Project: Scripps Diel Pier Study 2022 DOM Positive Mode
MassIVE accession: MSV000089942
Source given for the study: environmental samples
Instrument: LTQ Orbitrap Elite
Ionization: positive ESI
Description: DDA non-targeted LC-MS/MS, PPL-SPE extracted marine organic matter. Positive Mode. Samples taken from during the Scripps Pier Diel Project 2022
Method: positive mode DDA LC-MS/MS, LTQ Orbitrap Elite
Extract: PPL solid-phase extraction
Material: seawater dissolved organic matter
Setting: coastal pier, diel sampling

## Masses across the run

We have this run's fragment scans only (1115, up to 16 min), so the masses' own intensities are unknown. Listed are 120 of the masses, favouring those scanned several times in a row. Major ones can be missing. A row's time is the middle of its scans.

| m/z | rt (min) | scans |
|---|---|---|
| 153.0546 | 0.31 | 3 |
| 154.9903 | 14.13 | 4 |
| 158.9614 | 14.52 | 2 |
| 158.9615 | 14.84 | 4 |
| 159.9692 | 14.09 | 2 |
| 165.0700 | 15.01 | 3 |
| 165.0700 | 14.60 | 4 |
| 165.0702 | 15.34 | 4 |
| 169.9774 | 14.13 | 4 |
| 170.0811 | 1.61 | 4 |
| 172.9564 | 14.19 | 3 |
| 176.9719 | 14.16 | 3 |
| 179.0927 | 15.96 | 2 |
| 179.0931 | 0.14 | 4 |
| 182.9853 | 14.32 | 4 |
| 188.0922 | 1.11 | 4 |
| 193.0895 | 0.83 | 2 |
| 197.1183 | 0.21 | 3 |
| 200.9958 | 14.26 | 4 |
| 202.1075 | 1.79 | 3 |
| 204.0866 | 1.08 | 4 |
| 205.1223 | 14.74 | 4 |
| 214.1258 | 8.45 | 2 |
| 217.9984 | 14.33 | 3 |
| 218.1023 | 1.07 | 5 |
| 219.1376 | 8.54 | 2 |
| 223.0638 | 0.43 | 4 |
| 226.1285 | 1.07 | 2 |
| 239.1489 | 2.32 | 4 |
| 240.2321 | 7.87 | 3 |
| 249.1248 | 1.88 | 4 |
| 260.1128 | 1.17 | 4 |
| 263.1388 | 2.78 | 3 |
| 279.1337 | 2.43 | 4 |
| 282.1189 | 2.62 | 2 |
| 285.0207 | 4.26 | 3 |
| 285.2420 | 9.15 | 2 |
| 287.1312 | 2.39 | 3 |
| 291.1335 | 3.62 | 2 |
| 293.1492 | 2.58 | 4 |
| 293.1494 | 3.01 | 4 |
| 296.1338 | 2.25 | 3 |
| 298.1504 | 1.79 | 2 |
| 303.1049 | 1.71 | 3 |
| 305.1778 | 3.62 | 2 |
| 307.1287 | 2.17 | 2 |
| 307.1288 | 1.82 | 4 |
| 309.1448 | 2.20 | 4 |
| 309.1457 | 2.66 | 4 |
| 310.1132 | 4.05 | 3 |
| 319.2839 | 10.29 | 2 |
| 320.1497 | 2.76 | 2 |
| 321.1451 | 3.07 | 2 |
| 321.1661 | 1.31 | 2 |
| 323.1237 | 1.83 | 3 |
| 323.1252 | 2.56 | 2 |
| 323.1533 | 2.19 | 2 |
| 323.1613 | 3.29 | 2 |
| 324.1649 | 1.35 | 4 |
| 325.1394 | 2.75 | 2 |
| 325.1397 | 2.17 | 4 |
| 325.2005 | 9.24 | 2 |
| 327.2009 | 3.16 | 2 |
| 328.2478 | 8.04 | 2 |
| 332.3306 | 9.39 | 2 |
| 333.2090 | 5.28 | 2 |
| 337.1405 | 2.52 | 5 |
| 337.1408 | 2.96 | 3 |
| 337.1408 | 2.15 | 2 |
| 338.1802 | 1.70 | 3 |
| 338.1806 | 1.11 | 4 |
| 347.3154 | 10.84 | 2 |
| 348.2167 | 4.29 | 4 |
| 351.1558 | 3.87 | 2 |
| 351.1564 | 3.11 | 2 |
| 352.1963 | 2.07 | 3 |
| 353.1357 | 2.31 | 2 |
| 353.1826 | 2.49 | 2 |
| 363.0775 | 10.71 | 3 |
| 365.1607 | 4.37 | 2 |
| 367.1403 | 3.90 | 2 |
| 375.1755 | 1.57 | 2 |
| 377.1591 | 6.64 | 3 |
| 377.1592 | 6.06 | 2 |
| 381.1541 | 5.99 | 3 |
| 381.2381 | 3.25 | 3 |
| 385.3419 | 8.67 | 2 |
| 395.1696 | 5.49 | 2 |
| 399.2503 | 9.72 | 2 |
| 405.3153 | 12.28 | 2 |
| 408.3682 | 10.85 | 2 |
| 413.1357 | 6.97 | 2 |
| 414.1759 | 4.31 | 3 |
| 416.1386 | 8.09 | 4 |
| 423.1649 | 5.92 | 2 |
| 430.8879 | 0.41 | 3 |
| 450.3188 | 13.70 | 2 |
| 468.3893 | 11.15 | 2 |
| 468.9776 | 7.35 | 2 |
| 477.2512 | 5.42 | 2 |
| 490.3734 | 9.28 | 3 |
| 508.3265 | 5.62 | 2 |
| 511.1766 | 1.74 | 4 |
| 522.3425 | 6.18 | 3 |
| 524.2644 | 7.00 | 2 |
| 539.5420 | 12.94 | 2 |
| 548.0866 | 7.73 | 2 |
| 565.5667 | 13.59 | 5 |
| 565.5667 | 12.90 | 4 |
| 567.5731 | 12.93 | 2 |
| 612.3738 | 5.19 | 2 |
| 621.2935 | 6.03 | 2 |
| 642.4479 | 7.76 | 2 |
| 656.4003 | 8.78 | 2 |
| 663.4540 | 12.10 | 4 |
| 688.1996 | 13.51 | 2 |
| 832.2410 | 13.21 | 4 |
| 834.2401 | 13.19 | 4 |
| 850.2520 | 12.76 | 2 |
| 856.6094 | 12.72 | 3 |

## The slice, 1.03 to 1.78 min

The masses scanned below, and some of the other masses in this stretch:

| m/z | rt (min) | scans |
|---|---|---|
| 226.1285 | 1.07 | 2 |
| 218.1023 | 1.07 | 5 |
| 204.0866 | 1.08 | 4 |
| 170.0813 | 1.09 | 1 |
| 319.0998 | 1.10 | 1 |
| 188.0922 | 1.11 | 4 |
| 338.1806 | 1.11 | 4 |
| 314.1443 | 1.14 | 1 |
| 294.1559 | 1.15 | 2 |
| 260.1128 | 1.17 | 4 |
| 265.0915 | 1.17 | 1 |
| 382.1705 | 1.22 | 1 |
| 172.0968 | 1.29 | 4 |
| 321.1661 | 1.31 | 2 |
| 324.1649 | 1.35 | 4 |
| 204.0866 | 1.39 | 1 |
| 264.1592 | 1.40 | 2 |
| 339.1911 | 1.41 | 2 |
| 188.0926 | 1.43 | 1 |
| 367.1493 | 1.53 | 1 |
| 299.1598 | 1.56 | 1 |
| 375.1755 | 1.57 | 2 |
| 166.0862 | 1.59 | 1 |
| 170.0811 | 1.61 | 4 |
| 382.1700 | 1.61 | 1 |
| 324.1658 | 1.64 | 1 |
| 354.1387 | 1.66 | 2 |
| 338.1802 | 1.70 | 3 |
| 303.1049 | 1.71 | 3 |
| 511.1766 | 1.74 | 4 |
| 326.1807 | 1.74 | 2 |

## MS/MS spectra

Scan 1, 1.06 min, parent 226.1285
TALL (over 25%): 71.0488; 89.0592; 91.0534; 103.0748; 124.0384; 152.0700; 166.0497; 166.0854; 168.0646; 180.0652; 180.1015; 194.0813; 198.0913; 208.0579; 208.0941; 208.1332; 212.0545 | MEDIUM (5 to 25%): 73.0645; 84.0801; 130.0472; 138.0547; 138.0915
By mass alone: 168.0646 C8H10NO3+, 103.0748 C5H11O2+, 89.0592 C4H9O2+, 73.0645 C4H9O+. Possible markers: 89.0592 (polyethylene glycol unit). Formula: undetermined. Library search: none.

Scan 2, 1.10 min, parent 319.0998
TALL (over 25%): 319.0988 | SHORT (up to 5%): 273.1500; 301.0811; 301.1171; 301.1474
The ion is C11H20NaO9+. A better scan would help confirm this.

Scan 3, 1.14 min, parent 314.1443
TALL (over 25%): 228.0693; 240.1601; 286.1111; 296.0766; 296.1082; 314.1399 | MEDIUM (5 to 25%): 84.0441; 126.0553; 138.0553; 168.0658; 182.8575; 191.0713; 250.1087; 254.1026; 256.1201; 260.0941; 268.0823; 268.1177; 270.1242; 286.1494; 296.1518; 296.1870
Neutral losses: CO to 286.1494. By mass alone: 84.0441 C4H6NO+. Possible markers: 84.0441 (glutamate or glutamine fragment). Formula: undetermined. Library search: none.

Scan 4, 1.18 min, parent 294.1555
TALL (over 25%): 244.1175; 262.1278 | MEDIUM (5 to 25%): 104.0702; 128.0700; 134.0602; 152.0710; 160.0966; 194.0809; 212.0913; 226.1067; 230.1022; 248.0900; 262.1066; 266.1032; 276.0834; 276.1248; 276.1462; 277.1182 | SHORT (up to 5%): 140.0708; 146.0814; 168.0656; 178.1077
Ion C12H24NO7+, likely [M+H]+ of C12H23NO7; structure open. Confidence 0.85.
Structure candidates for C12H23NO7 [M+H]+, most likely first:
  COC1OC(C)C(NC(=O)C(O)CCO)C(O)C1OC (0.08)
  COC1OC(CO)C(O)C(O)C1CC1NCC(O)C1O (0.07)
  something else (0.85)
Fragment ions:
  104.0702 C4H10NO2+
  128.0700 C6H10NO2+
  134.0602 C8H8NO+
  140.0708 C7H10NO2+
  146.0814 C6H12NO3+
  152.0710 C8H10NO2+
  160.0966 C7H14NO3+
  178.1077 C7H16NO4+
  194.0809 C10H12NO3+
  212.0913 C10H14NO4+
  226.1067 C11H16NO4+
  230.1022 C10H16NO5+
  244.1175 C11H18NO5+
  262.1278 C11H20NO6+ (CH4O lost)

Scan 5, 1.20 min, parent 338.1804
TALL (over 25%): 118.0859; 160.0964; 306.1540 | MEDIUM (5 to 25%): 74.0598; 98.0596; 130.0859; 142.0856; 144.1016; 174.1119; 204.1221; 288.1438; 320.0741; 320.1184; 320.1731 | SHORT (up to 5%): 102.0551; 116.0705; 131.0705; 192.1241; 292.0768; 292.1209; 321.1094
The ion is C14H28NO8+. Confidence 1.00.
Fragment ions:
  74.0598 C3H8NO+
  98.0596 C5H8NO+
  118.0859 C5H12NO2+
  130.0859 C6H12NO2+
  142.0856 C7H12NO2+
  144.1016 C7H14NO2+
  160.0964 C7H14NO3+
  174.1119 C8H16NO3+
  204.1221 C9H18NO4+
  288.1438 C13H22NO6+
  306.1540 C13H24NO7+ (CH4O lost)

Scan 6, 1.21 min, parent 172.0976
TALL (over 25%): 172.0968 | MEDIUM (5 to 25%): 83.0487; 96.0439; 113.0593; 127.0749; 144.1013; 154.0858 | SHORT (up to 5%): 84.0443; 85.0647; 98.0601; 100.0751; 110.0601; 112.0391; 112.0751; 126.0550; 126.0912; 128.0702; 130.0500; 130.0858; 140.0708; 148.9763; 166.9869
Neutral losses: H2O to 154.0858, CO to 144.1013, CH3NO to 127.0749. By mass alone: 154.0858 C8H12NO2+, 144.1013 C7H14NO2+, 130.0858 C6H12NO2+, 128.0702 C6H10NO2+, 127.0749 C7H11O2+, 113.0593 C6H9O2+, 112.0751 C6H10NO+, 112.0391 C5H6NO2+, 110.0601 C6H8NO+, 100.0751 C5H10NO+, 98.0601 C5H8NO+, 96.0439 C5H6NO+, 83.0487 C5H7O+. Formula: undetermined. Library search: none.

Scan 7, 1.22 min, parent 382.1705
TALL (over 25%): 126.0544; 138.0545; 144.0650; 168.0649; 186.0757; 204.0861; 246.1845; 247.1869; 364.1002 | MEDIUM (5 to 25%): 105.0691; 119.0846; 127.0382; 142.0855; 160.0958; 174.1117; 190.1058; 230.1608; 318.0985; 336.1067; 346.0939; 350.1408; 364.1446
Ion C15H28NO10+, likely [M+H]+ of C15H27NO10; structure open. Confidence 0.76.
Structure candidates for C15H27NO10 [M+H]+, most likely first:
  alpha-Fucp-(1->3)-GlcpNAcOMe, COC1OC(CO)C(O)C(OC2OC(C)C(O)C(O)C2O)C1NC(C)=O (0.10)
  COC1OC(CO)C(OC2OC(C)C(O)C(O)C2O)C(O)C1NC(C)=O (0.04)
  something else (0.86)
Fragment ions:
  105.0691 C8H9+
  119.0846 C9H11+
  126.0544 C6H8NO2+
  127.0382 C6H7O3+
  138.0545 C7H8NO2+
  142.0855 C7H12NO2+
  144.0650 C6H10NO3+
  160.0958 C7H14NO3+
  168.0649 C8H10NO3+
  174.1117 C8H16NO3+
  186.0757 C8H12NO4+
  190.1058 C8H16NO4+
  204.0861 C8H14NO5+

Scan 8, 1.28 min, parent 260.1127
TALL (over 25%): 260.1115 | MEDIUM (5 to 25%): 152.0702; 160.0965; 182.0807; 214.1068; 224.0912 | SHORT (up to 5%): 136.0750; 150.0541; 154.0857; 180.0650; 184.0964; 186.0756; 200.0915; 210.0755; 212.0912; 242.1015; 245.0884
Ion C11H18NO6+, likely [M+H]+ of C11H17NO6; structure open. Confidence 0.95. Likely class: Carboxylic acids and derivatives.
Fragment ions:
  152.0702 C8H10NO2+
  154.0857 C8H12NO2+
  160.0965 C7H14NO3+
  180.0650 C9H10NO3+
  182.0807 C9H12NO3+ (C2H6O3 lost)
  184.0964 C9H14NO3+ (C2H4O3 lost)
  186.0756 C8H12NO4+ (C3H6O2 lost)
  200.0915 C9H14NO4+ (C2H4O2 lost)
  210.0755 C10H12NO4+
  212.0912 C10H14NO4+ (CH4O2 lost)
  214.1068 C10H16NO4+ (CH2O2 lost)
  224.0912 C11H14NO4+ (2 H2O lost)
  242.1015 C11H16NO5+ (H2O lost)
  260.1115 precursor

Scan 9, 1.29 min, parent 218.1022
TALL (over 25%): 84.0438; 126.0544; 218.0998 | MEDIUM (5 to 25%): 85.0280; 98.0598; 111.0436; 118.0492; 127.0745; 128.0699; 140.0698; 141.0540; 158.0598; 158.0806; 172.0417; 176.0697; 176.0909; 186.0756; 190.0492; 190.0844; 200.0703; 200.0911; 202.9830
The ion is C9H16NO5+. May be an in-source fragment. Confidence 0.99.
Fragment ions:
  84.0438 C4H6NO+
  85.0280 C4H5O2+
  98.0598 C5H8NO+
  111.0436 C6H7O2+
  118.0492 C4H8NO3+
  126.0544 C6H8NO2+ (C3H8O3 lost)
  127.0745 C7H11O2+ (C2H5NO3 lost)
  128.0699 C6H10NO2+ (C3H6O3 lost)
  140.0698 C7H10NO2+ (C2H6O3 lost)
  141.0540 C7H9O3+ (C2H7NO2 lost)
  158.0806 C7H12NO3+ (C2H4O2 lost)
  176.0909 C7H14NO4+ (C2H2O lost)
  186.0756 C8H12NO4+ (CH4O lost)
  200.0911 C9H14NO4+ (H2O lost)
  218.0998 precursor

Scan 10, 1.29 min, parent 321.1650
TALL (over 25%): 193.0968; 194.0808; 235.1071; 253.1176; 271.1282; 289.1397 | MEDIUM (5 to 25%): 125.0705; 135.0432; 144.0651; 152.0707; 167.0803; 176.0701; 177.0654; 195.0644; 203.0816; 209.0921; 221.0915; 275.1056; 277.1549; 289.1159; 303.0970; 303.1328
Ion C13H25N2O7+, likely [M+H]+ of C13H24N2O7; structure open. Confidence 0.87.
Fragment ions:
  125.0705 C6H9N2O+
  135.0432 C8H7O2+
  144.0651 C6H10NO3+
  152.0707 C8H10NO2+
  167.0803 C8H11N2O2+
  176.0701 C10H10NO2+
  193.0968 C10H13N2O2+
  194.0808 C10H12NO3+
  195.0644 C10H11O4+
  203.0816 C11H11N2O2+
  209.0921 C10H13N2O3+
  221.0915 C11H13N2O3+
  235.1071 C12H15N2O3+
  253.1176 C12H17N2O4+
  271.1282 C12H19N2O5+

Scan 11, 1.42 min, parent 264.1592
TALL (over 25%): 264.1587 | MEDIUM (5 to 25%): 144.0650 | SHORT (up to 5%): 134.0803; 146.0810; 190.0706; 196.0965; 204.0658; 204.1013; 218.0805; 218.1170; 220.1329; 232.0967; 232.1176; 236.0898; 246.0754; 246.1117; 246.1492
The ion is C15H22NO3+. Confidence 0.94.
Fragment ions:
  144.0650 C6H10NO3+
  204.1013 C12H14NO2+ (C3H8O lost)
  218.1170 C13H16NO2+ (C2H6O lost)
  264.1587 precursor

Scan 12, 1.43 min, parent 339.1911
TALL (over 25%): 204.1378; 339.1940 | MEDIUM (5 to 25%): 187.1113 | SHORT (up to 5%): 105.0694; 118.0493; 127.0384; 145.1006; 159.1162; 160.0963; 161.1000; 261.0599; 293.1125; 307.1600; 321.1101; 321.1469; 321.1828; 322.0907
Formula candidates: C17H27N2O5+ 0.90. If right, neutral C17H26N2O5, [M+H]+. If C17H27N2O5+: fragments: 204.1378 C13H18NO+, 187.1113 C13H15O+, 160.0963 C7H14NO3+, 159.1162 C12H15+, 145.1006 C11H13+, 127.0384 C6H7O3+, 118.0493 C4H8NO3+, 105.0694 C8H9+. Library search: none.

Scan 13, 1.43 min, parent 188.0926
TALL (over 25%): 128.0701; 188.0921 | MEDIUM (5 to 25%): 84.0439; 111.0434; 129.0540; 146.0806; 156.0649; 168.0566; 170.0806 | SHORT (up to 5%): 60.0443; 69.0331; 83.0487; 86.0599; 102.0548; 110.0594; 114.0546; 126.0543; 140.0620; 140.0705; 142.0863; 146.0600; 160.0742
Neutral losses: H2O to 170.0806, CH4O to 156.0649, C2H4O2 to 128.0701. By mass alone: 170.0806 C8H12NO3+, 156.0649 C7H10NO3+, 146.0806 C6H12NO3+, 142.0863 C7H12NO2+, 140.0705 C7H10NO2+, 129.0540 C6H9O3+, 128.0701 C6H10NO2+, 126.0543 C6H8NO2+, 114.0546 C5H8NO2+, 111.0434 C6H7O2+, 110.0594 C6H8NO+, 102.0548 C4H8NO2+, 86.0599 C4H8NO+, 84.0439 C4H6NO+, 83.0487 C5H7O+, 69.0331 C4H5O+, 60.0443 C2H6NO+. Possible markers: 84.0439 (glutamate or glutamine fragment). Formula: undetermined. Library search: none.

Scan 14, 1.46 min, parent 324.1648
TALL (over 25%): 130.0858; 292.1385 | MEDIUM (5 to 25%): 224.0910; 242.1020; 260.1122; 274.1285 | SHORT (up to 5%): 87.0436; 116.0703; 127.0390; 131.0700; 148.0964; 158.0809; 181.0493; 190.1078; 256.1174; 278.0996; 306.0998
Ion C13H26NO8+, likely [M+H]+ of C13H25NO8; structure open. Confidence 0.96. Likely class: Organooxygen compounds.
Fragment ions:
  87.0436 C4H7O2+
  130.0858 C6H12NO2+
  158.0809 C7H12NO3+
  224.0910 C11H14NO4+
  242.1020 C11H16NO5+
  256.1174 C12H18NO5+
  260.1122 C11H18NO6+
  274.1285 C12H20NO6+
  292.1385 C12H22NO7+ (CH4O lost)

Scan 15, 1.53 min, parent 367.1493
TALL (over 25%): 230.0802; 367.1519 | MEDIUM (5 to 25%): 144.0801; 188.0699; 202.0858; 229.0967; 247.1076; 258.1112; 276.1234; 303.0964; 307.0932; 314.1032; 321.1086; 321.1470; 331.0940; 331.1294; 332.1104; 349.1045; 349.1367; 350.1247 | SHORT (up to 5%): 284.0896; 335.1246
Neutral losses: H2O + NH3 to 332.1104. By mass alone: 144.0801 C10H10N+. Formula: undetermined. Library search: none.

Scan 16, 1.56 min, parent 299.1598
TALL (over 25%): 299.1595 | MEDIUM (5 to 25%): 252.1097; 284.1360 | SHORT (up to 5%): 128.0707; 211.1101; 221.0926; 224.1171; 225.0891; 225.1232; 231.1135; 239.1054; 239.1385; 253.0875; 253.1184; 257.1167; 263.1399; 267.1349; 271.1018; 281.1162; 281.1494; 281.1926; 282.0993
Ion C14H23N2O5+, likely [M+H]+ of C14H22N2O5; structure open. Confidence 0.94.
Fragment ions:
  128.0707 C6H10NO2+
  225.1232 C11H17N2O3+ (C3H6O2 lost)
  239.1385 C12H19N2O3+ (C2H4O2 lost)
  252.1097 C12H16N2O4+•
  253.1184 C12H17N2O4+ (C2H6O lost)
  281.1494 C14H21N2O4+ (H2O lost)
  284.1360 C13H20N2O5+•
  299.1595 precursor

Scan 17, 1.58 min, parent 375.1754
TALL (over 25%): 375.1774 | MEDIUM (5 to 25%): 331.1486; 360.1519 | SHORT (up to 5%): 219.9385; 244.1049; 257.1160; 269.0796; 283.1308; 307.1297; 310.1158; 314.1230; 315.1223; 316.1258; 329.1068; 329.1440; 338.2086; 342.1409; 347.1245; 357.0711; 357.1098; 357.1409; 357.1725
Formula candidates: C16H27N2O8+ 0.16. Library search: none.

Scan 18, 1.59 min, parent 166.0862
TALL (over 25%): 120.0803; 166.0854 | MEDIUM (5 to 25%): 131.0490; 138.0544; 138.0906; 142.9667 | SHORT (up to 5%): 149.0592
[M+H]+ of C9H11NO2, probably Phenylalanine, NC(Cc1ccccc1)C(=O)O. Confidence 0.80.
Structure candidates for C9H11NO2 [M+H]+, most likely first:
  Phenylalanine, NC(Cc1ccccc1)C(=O)O (0.80)
  something else (0.20)
Fragment ions:
  120.0803 C8H10N+ phenylalanine immonium
  131.0490 C9H7O+ (H2O + NH3 lost)
  138.0544 C7H8NO2+ (C2H4 lost)
  138.0906 C8H12NO+ (CO lost)
  166.0854 precursor

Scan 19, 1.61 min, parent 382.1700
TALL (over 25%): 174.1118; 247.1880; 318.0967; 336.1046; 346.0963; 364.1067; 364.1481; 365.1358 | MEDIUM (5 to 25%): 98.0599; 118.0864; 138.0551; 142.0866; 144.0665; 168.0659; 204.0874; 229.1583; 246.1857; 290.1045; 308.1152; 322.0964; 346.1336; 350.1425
Neutral losses: CH4O to 350.1425. By mass alone: 174.1118 C8H16NO3+, 118.0864 C5H12NO2+, 98.0599 C5H8NO+. Formula: undetermined. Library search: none.

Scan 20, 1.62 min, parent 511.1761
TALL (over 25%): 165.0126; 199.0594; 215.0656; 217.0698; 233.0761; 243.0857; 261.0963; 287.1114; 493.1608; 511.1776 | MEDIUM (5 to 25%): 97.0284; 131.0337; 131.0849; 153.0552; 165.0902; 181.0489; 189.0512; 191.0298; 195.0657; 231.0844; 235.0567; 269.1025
By mass alone: 131.0849 C10H11+, 131.0337 C5H7O4+, 97.0284 C5H5O2+. Formula: undetermined. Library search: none.

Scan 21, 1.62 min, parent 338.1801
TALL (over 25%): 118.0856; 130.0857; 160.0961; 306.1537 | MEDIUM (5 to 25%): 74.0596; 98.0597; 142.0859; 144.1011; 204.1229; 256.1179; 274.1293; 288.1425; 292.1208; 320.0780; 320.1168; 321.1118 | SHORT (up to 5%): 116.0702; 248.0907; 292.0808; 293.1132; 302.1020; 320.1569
Ion C14H28NO8+, likely [M+H]+ of C14H27NO8; structure open. Confidence 0.97.
Fragment ions:
  74.0596 C3H8NO+
  98.0597 C5H8NO+
  118.0856 C5H12NO2+
  130.0857 C6H12NO2+
  142.0859 C7H12NO2+
  144.1011 C7H14NO2+
  160.0961 C7H14NO3+
  204.1229 C9H18NO4+
  256.1179 C12H18NO5+
  288.1425 C13H22NO6+
  306.1537 C13H24NO7+ (CH4O lost)

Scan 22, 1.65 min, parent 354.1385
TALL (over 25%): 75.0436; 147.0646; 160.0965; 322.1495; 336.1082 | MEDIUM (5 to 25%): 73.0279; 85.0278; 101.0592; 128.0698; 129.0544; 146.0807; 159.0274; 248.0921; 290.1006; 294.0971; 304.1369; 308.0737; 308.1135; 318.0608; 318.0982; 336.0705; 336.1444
By mass alone: 160.0965 C7H14NO3+, 147.0646 C6H11O4+, 146.0807 C6H12NO3+, 129.0544 C6H9O3+, 128.0698 C6H10NO2+, 101.0592 C5H9O2+, 85.0278 C4H5O2+, 75.0436 C3H7O2+, 73.0279 C3H5O2+. Formula candidates: C13H24NO10+ 0.46. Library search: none.

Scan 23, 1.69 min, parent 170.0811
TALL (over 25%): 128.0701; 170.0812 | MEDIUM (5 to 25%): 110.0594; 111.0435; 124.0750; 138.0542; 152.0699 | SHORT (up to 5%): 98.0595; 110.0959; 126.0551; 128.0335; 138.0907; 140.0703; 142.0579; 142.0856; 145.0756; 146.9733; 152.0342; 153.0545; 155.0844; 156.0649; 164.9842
The ion is C8H12NO3+. Confidence 1.00.
Fragment ions:
  98.0595 C5H8NO+ (C3H4O2 lost)
  110.0594 C6H8NO+ (C2H4O2 lost)
  111.0435 C6H7O2+ (C2H5NO lost)
  124.0750 C7H10NO+ (CH2O2 lost)
  126.0551 C6H8NO2+ (C2H4O lost)
  128.0335 C5H6NO3+ (C3H6 lost)
  128.0701 C6H10NO2+ (C2H2O lost)
  138.0542 C7H8NO2+ (CH4O lost)
  140.0703 C7H10NO2+ (CH2O lost)
  142.0856 C7H12NO2+ (CO lost)
  152.0699 C8H10NO2+ (H2O lost)
  153.0545 C8H9O3+ (NH3 lost)
  156.0649 C7H10NO3+ (CH2 lost)
  170.0812 precursor

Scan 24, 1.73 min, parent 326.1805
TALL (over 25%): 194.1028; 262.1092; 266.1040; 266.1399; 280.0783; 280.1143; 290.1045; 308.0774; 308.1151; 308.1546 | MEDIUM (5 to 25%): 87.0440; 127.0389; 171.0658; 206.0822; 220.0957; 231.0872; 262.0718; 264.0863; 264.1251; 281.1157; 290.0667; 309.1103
By mass alone: 87.0440 C4H7O2+. Formula: undetermined. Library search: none.

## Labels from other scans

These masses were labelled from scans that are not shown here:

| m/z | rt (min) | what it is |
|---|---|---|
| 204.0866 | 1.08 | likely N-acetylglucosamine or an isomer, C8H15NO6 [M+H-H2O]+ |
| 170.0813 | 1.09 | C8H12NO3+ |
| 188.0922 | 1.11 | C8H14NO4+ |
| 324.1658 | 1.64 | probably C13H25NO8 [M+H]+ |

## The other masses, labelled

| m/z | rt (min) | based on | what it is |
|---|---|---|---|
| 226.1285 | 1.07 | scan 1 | unassigned |
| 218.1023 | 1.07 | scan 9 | C9H16NO5+ |
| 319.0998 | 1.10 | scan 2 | probably C11H20NaO9+ |
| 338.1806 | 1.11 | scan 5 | C14H28NO8+ |
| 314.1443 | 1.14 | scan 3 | unassigned |
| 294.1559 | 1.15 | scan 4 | probably C12H23NO7 [M+H]+ |
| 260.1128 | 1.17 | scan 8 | probably C11H17NO6 [M+H]+ |
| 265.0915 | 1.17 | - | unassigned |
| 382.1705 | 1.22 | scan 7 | probably C15H27NO10 [M+H]+ |
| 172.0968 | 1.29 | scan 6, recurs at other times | unassigned (perhaps background, or a peak's tail) |
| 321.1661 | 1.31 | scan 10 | probably C13H24N2O7 [M+H]+ |
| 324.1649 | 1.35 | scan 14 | probably C13H25NO8 [M+H]+ |
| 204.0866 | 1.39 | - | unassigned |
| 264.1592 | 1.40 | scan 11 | C15H22NO3+ |
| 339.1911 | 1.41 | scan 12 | unassigned |
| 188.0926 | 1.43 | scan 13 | unassigned |
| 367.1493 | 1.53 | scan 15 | unassigned |
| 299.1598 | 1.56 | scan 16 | probably C14H22N2O5 [M+H]+ |
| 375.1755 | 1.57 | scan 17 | unassigned |
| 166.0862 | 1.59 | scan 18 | likely Phenylalanine, C9H11NO2 [M+H]+ |
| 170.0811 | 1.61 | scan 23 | C8H12NO3+ |
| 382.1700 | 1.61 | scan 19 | unassigned |
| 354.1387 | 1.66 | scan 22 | unassigned |
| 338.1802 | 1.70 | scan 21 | probably C14H27NO8 [M+H]+ |
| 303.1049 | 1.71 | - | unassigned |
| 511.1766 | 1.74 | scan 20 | unassigned |
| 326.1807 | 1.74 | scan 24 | unassigned |